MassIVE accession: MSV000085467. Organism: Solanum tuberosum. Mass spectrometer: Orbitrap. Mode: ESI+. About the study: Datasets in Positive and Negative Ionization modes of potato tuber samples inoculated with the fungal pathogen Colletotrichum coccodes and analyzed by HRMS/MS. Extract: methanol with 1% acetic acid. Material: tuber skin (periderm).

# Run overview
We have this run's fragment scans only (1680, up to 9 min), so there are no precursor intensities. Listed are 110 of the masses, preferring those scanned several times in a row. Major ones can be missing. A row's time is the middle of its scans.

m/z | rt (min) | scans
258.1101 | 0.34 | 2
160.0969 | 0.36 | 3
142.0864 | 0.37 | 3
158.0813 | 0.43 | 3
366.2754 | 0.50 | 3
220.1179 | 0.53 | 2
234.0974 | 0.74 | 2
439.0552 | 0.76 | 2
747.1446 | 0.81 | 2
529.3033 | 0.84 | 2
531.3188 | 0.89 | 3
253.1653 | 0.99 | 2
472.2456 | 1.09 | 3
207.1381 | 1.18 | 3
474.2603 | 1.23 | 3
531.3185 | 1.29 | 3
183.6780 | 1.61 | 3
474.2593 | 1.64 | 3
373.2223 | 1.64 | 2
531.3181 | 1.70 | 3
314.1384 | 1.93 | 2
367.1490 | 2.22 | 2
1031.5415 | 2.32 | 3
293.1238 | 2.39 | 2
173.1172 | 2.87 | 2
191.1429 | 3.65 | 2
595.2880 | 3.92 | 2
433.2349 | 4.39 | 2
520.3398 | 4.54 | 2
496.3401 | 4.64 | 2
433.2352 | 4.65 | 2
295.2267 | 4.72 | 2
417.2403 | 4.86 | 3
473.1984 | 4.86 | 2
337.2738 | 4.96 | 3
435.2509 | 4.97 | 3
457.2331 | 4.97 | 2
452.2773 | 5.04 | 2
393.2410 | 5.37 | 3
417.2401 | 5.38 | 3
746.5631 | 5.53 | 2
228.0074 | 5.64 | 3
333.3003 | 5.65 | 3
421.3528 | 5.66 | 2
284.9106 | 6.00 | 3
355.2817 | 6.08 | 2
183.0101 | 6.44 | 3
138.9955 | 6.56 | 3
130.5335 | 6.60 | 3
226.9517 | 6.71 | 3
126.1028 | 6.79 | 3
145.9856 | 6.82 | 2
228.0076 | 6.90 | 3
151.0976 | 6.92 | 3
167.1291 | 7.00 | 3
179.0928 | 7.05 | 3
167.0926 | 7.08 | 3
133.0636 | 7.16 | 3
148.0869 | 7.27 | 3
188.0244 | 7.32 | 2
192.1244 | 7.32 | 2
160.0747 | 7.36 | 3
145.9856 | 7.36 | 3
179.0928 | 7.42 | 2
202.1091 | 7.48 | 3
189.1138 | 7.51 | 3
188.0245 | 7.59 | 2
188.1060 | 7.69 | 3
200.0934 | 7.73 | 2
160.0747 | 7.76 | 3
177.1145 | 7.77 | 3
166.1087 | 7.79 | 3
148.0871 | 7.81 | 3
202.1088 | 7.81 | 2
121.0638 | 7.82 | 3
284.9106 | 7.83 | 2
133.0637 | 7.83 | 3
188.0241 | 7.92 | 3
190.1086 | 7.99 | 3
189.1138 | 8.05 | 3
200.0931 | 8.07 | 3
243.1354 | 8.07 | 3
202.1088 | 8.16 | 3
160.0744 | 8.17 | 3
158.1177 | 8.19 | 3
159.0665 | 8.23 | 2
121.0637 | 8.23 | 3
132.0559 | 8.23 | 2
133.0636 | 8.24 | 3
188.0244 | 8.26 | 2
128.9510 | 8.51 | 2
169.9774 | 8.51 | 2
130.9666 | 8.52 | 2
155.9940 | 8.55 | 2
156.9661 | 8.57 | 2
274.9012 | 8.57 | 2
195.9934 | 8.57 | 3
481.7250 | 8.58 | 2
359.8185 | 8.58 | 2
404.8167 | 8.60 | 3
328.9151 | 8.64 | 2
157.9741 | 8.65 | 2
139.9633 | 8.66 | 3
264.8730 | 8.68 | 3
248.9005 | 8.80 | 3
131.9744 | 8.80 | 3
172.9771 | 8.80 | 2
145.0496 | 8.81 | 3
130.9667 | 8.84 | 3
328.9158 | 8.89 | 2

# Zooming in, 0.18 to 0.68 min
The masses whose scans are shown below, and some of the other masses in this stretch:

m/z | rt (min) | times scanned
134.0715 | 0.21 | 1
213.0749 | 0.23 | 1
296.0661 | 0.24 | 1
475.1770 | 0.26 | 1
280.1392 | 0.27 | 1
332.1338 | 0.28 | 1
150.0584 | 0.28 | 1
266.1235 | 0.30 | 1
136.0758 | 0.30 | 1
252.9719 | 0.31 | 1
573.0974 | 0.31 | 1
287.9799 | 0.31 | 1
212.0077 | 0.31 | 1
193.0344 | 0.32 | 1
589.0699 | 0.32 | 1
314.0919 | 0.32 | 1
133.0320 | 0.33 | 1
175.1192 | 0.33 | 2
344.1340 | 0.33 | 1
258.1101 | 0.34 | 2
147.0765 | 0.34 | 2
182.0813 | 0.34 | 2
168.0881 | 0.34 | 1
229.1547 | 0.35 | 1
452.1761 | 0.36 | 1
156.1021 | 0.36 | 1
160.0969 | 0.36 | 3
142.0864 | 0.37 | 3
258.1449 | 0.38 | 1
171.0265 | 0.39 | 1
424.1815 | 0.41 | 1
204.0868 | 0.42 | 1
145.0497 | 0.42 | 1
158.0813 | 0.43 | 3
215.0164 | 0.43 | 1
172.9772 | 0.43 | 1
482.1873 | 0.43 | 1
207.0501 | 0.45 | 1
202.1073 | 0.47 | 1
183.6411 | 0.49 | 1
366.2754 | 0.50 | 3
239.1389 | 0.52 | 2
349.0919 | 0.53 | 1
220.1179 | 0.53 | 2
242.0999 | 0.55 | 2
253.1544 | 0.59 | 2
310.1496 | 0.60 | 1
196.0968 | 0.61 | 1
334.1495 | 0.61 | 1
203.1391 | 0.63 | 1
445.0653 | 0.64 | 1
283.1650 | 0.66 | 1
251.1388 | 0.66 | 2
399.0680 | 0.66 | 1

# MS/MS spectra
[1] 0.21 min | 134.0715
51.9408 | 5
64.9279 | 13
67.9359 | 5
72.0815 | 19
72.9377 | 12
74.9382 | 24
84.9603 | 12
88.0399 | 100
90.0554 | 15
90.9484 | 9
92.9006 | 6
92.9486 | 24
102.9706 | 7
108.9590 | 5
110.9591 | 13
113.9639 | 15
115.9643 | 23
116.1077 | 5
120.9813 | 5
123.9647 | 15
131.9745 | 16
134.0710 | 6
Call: Not annotated.

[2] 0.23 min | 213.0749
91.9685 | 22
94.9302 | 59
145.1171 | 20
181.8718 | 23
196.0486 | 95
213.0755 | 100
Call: The ion is C6H14KN4O2+. This ion alone may not settle the call.

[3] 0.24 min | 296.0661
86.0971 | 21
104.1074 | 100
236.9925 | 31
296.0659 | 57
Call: Likely Glycero-3-phosphocholine, C[N+](C)(C)CCOP(=O)([O-])OCC(O)CO (C8H20NO6P, [M+K]+). Class: Glycerophospholipids.
Annotated peaks: 86.0971 C5H12N+ | 104.1074 C5H14NO+ choline | 236.9925 C5H11KO6P+ (piece *CCOP(=O)([O-])OCC(O)CO) | 296.0659 C8H20KNO6P+ (precursor)
Possible structures for C8H20NO6P [M+K]+ (probability): 87% Glycero-3-phosphocholine, C[N+](C)(C)CCOP(=O)([O-])OCC(O)CO | 13% something else

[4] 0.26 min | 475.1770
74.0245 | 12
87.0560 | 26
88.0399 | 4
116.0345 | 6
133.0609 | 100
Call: Tentative formulas, best first: C16H31N2O14+ 0.27. By mass alone: 116.0345 C4H6NO3+, 87.0560 C3H7N2O+, 74.0245 C2H4NO2+.

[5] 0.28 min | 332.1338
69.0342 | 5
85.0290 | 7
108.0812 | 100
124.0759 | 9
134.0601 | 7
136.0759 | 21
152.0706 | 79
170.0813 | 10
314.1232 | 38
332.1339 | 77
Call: [M+H]+ of C14H21NO8; a weak lead is Pyridoxine + O-Hex, Cc1ncc(COC2OC(CO)C(O)C(O)C2O)c(CO)c1O or something close to it.
Annotated peaks: 69.0342 C4H5O+ | 85.0290 C4H5O2+ | 108.0812 C7H10N+ | 124.0759 C7H10NO+ | 134.0601 C8H8NO+ | 136.0759 C8H10NO+ | 152.0706 C8H10NO2+ | 170.0813 C8H12NO3+ | 314.1232 C14H20NO7+ loss of H2O | 332.1339 C14H22NO8+ (precursor)
Possible structures for C14H21NO8 [M+H]+ (probability): 24% Pyridoxine + O-Hex, Cc1ncc(COC2OC(CO)C(O)C(O)C2O)c(CO)c1O | 6% Cc1ncc(COCC2OC(O)C(O)C(O)C2O)c(CO)c1O | 4% Cc1ncc(COC2(CO)OC(CO)C(O)C2O)c(CO)c1O | 66% something else

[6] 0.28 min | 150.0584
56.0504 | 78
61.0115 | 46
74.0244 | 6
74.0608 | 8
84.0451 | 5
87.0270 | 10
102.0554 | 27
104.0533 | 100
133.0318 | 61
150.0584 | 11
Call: Neutral formula C5H11NO2S ([M+H]+); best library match Methionine, SMILES CSCCC(N)C(=O)O.
Annotated peaks: 56.0504 C3H6N+ loss of C2H6O2S | 61.0115 C2H5S+ loss of C3H7NO2 | 74.0244 C2H4NO2+ loss of C3H8S | 74.0608 C3H8NO+ loss of C2H4OS | 84.0451 C4H6NO+ | 87.0270 C4H7S+ loss of CH5NO2 | 102.0554 C4H8NO2+ loss of CH4S | 104.0533 C4H10NS+ loss of CH2O2 | 133.0318 C5H9O2S+ loss of NH3 | 150.0584 C5H12NO2S+ (precursor)

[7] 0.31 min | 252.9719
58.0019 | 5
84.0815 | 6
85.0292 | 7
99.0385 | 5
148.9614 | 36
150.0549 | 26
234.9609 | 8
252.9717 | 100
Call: Neutral losses: H2O to 234.9609.

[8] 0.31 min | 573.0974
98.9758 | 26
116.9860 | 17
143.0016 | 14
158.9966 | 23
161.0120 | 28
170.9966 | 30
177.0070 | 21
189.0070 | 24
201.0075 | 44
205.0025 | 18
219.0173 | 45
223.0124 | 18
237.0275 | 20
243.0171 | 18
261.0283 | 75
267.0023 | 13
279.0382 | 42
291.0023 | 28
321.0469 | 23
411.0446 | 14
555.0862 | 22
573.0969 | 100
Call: Neutral losses: H2O to 555.0862, C6H10O5 to 411.0446.

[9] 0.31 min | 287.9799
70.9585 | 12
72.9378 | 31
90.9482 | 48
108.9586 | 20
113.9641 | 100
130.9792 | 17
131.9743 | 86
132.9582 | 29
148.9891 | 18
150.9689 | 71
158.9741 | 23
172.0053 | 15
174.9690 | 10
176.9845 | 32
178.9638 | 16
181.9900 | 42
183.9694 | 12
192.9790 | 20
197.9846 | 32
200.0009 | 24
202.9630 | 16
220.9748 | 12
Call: Reads as inorganic or metal-containing ion.

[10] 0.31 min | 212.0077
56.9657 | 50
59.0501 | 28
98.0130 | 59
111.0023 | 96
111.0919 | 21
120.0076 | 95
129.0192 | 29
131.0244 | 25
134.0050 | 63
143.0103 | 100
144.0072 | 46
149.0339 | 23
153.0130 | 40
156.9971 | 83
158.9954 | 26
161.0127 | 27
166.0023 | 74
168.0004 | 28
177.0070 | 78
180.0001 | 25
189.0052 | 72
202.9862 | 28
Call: Neutral losses: CH2O2 to 166.0023.

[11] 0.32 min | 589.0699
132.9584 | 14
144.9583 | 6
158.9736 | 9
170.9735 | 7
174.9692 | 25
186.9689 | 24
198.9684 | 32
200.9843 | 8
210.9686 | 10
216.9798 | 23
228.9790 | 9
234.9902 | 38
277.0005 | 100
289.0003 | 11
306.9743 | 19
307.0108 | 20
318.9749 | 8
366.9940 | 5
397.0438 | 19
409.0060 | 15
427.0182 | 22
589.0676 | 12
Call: Tentative formulas, best first: C17H28NaO17P2+ 0.10. Neutral losses: C6H10O5 to 427.0182, C6H12O6 to 409.0060.

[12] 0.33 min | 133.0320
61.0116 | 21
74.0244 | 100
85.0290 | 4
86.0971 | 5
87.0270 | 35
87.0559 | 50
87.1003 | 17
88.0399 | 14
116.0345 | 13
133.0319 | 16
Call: Comes out with scan 6, and the two masses fit one molecule, C5H11NO2S, as [M+H]+ there and [M+H-NH3]+ here. The ion is then C5H9O2S+.

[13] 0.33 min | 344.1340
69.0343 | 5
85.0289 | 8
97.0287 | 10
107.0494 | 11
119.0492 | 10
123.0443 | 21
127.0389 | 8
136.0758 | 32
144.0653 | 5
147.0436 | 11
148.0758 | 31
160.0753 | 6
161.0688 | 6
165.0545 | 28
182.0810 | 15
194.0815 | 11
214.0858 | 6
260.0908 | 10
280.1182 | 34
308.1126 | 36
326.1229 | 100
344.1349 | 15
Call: C15H22NO8+; most likely C15H21NO8 as [M+H]+. No structure assigned.
Annotated peaks: 69.0343 C4H5O+ | 85.0289 C4H5O2+ | 97.0287 C5H5O2+ | 107.0494 C7H7O+ | 119.0492 C8H7O+ | 123.0443 C7H7O2+ | 127.0389 C6H7O3+ | 136.0758 C8H10NO+ | 144.0653 C6H10NO3+ | 147.0436 C9H7O2+ | 148.0758 C9H10NO+ | 160.0753 C10H10NO+ | 165.0545 C9H9O3+ | 182.0810 C9H12NO3+ | 194.0815 C10H12NO3+ | 214.0858 C13H12NO2+ | 280.1182 C14H18NO5+ loss of CH2O2 + H2O | 308.1126 C15H18NO6+ loss of 2 H2O | 326.1229 C15H20NO7+ loss of H2O | 344.1349 C15H22NO8+ (precursor)
Possible structures for C15H21NO8 [M+H]+ (probability): 18% N-(1-deoxy-fructopyranos-1-yl)-tyrosine betaine, O=C(O)C(Cc1ccc(O)cc1)NCC1(O)OCC(O)C(O)C1O | 17% N-Fructosyl tyrosine, O=C(O)C(Cc1ccc(O)cc1)NCC1(O)OC(CO)C(O)C1O | 3% O=C(O)C(Cc1ccc(O)cc1)NCC(=O)C(O)C(O)C(O)CO | 62% something else

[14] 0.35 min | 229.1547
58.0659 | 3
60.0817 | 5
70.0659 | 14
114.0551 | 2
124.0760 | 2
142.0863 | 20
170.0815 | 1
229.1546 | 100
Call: Likely Tmap, CC(C(=O)N1CCCC1C(=O)[O-])[N+](C)(C)C (C11H21N2O3, [M]+).
Annotated peaks: 58.0659 C3H8N+ | 60.0817 C3H10N+ protonated trimethylamine | 70.0659 C4H8N+ pyrrolinium (proline/pyrrolidine immonium) | 114.0551 C5H8NO2+ | 124.0760 C7H10NO+ | 142.0863 C7H12NO2+ loss of C4H9NO | 170.0815 C8H12NO3+ loss of C3H9N | 229.1546 C11H21N2O3+ (precursor)
Possible structures for C11H20N2O3 [M]+ (probability): 70% Tmap, CC(C(=O)N1CCCC1C(=O)[O-])[N+](C)(C)C | 30% something else

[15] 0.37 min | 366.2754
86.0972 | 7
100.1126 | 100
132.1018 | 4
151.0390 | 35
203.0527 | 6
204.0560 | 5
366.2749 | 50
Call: C20H36N3O3+; most likely C20H35N3O3 as [M+H]+. No structure assigned.
Annotated peaks: 86.0972 C5H12N+ | 100.1126 C6H14N+ | 132.1018 C6H14NO2+ | 151.0390 C8H7O3+ | 366.2749 C20H36N3O3+ (precursor)
Possible structures for C20H35N3O3 [M+H]+ (probability): 20% COc1cc(C(=O)N(CCCCN(C)C)CCCCN(C)C)ccc1O (in silico) | 80% something else

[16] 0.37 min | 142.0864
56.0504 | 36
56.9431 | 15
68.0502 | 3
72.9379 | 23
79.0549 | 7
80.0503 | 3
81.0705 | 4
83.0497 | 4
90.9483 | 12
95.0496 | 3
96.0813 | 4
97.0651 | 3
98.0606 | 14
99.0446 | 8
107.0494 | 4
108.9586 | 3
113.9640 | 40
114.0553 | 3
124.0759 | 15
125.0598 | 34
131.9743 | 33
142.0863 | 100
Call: The ion is C7H12NO2+. May be an in-source fragment.

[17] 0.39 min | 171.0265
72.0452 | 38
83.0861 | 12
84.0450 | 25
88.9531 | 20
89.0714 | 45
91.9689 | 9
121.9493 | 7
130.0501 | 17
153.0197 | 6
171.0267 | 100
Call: Unassigned.

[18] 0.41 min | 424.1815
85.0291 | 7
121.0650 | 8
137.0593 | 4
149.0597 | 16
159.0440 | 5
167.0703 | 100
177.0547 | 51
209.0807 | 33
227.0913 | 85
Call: C17H30NO11+; most likely C17H26O11 as [M+NH4]+. No structure assigned.
Annotated peaks: 85.0291 C4H5O2+ | 121.0650 C8H9O+ | 137.0593 C8H9O2+ | 149.0597 C9H9O2+ | 159.0440 C10H7O2+ | 167.0703 C9H11O3+ | 177.0547 C10H9O3+ | 209.0807 C11H13O4+ | 227.0913 C11H15O5+
Possible structures for C17H26O11 [M+NH4]+ (probability): 15% COc1cc(C(O)C(O)CO)cc(OC)c1OC1OC(CO)C(O)C(O)C1O | 13% COc1cc(C(O)C(CO)OC2OC(CO)C(O)C(O)C2O)cc(OC)c1O | 12% COc1cc(C(OC2OC(CO)C(O)C(O)C2O)C(O)CO)cc(OC)c1O | 3% COc1cc(C(O)C(O)COC2OC(CO)C(O)C(O)C2O)cc(OC)c1O | 57% something else

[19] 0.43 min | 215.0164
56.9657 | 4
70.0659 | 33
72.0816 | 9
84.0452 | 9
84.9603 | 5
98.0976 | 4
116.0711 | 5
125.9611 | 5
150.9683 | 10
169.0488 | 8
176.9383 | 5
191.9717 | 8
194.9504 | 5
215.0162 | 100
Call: Reads as inorganic or metal-containing ion.

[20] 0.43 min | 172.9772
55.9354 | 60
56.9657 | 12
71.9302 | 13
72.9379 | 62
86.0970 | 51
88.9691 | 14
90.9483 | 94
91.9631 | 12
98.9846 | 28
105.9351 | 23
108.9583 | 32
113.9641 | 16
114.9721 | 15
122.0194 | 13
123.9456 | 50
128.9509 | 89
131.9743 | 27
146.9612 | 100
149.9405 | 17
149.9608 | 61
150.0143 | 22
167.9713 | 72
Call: Reads as inorganic or metal-containing ion.

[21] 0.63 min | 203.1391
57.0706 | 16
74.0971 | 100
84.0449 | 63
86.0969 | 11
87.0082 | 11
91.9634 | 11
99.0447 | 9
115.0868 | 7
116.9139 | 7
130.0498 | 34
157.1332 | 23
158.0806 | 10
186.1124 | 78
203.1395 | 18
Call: C9H19N2O3+; most likely C9H18N2O3 as [M+H]+. No structure assigned.
Annotated peaks: 57.0706 C4H9+ | 74.0971 C4H12N+ | 84.0449 C4H6NO+ | 86.0969 C5H12N+ | 87.0082 C3H3O3+ | 99.0447 C5H7O2+ | 115.0868 C5H11N2O+ loss of C4H8O2 | 130.0498 C5H8NO3+ loss of C4H11N | 157.1332 C8H17N2O+ loss of CH2O2 | 186.1124 C9H16NO3+ loss of NH3 | 203.1395 C9H19N2O3+ (precursor)
Possible structures for C9H18N2O3 [M+H]+ (probability): 5% 2-amino-5-(butylamino)-5-oxopentanoic acid, CCCCNC(=O)CCC(N)C(=O)O | 5% 2-amino-5-(2-methylpropylamino)-5-oxopentanoic acid, CC(C)CNC(=O)CCC(N)C(=O)O (in silico) | 90% something else

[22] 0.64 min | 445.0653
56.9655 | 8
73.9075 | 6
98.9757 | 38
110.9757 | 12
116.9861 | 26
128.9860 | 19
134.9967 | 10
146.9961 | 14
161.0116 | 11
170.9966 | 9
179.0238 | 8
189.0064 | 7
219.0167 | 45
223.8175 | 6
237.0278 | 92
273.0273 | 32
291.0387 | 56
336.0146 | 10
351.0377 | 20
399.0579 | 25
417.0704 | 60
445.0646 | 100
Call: Reads as metal adduct ion.

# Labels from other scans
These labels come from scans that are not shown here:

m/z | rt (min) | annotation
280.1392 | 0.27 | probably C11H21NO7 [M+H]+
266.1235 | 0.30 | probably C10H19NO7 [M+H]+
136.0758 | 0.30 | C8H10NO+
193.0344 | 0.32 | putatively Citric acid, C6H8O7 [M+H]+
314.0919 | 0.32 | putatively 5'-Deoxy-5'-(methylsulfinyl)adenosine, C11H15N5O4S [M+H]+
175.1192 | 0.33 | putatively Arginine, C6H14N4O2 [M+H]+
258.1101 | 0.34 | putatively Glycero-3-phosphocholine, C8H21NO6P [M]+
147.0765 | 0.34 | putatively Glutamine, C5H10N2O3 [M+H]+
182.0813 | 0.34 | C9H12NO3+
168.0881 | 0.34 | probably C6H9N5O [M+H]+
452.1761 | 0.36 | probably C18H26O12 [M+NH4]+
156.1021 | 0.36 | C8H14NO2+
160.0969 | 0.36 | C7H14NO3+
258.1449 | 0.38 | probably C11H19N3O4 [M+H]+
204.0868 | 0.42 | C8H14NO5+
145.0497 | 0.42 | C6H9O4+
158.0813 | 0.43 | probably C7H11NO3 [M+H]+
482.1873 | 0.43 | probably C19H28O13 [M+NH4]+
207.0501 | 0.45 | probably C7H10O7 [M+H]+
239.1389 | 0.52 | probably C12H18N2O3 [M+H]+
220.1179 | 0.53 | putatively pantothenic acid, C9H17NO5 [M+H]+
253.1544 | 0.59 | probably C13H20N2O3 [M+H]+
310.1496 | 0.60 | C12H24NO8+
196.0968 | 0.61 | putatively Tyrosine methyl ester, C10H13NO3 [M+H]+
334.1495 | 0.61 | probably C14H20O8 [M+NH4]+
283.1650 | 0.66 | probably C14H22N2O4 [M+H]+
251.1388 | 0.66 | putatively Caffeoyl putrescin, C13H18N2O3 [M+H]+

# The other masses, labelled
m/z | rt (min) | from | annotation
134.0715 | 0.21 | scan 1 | unassigned
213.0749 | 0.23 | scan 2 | probably C6H14KN4O2+
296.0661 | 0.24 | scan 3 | likely Glycero-3-phosphocholine, C8H20NO6P [M+K]+
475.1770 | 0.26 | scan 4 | unassigned
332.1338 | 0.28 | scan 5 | tentatively Pyridoxine + O-Hex or an isomer, C14H21NO8 [M+H]+
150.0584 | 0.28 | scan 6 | putatively Methionine, C5H11NO2S [M+H]+
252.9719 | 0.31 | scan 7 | unassigned
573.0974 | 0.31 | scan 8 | unassigned
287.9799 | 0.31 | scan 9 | probably an inorganic or metal-containing ion
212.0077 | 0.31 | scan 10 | unassigned
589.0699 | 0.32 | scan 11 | unassigned
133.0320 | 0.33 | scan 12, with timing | probably [M+H-NH3]+ of the molecule that gives 150.0584 (putatively Methionine)
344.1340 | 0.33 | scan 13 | probably C15H21NO8 [M+H]+
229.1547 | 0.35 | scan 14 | likely Tmap, C11H21N2O3 [M]+
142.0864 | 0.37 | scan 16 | probably C7H12NO2+
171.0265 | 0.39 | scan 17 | unassigned
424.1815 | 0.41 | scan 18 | probably C17H26O11 [M+NH4]+
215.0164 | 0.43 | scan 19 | probably an inorganic or metal-containing ion
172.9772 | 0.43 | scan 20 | probably an inorganic or metal-containing ion
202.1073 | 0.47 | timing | probably [M+H-H2O]+ of the molecule that gives 220.1179 (putatively pantothenic acid)
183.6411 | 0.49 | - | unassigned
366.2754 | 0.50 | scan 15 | probably C20H35N3O3 [M+H]+
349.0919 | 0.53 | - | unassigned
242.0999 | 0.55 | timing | probably [M+Na]+ of the molecule that gives 220.1179 (putatively pantothenic acid)
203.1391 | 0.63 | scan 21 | probably C9H18N2O3 [M+H]+
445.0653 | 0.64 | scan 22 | probably a metal adduct ion
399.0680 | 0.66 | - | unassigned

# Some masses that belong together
- At 0.28 min, 2 masses probably come from one molecule, putatively Methionine (C5H11NO2S): 150.0584 [M+H]+ and 133.0320 [M+H-NH3]+.
- At 0.53 min, 3 masses probably come from one molecule, putatively pantothenic acid (C9H17NO5): 220.1179 [M+H]+, 242.0999 [M+Na]+ and 202.1073 [M+H-H2O]+.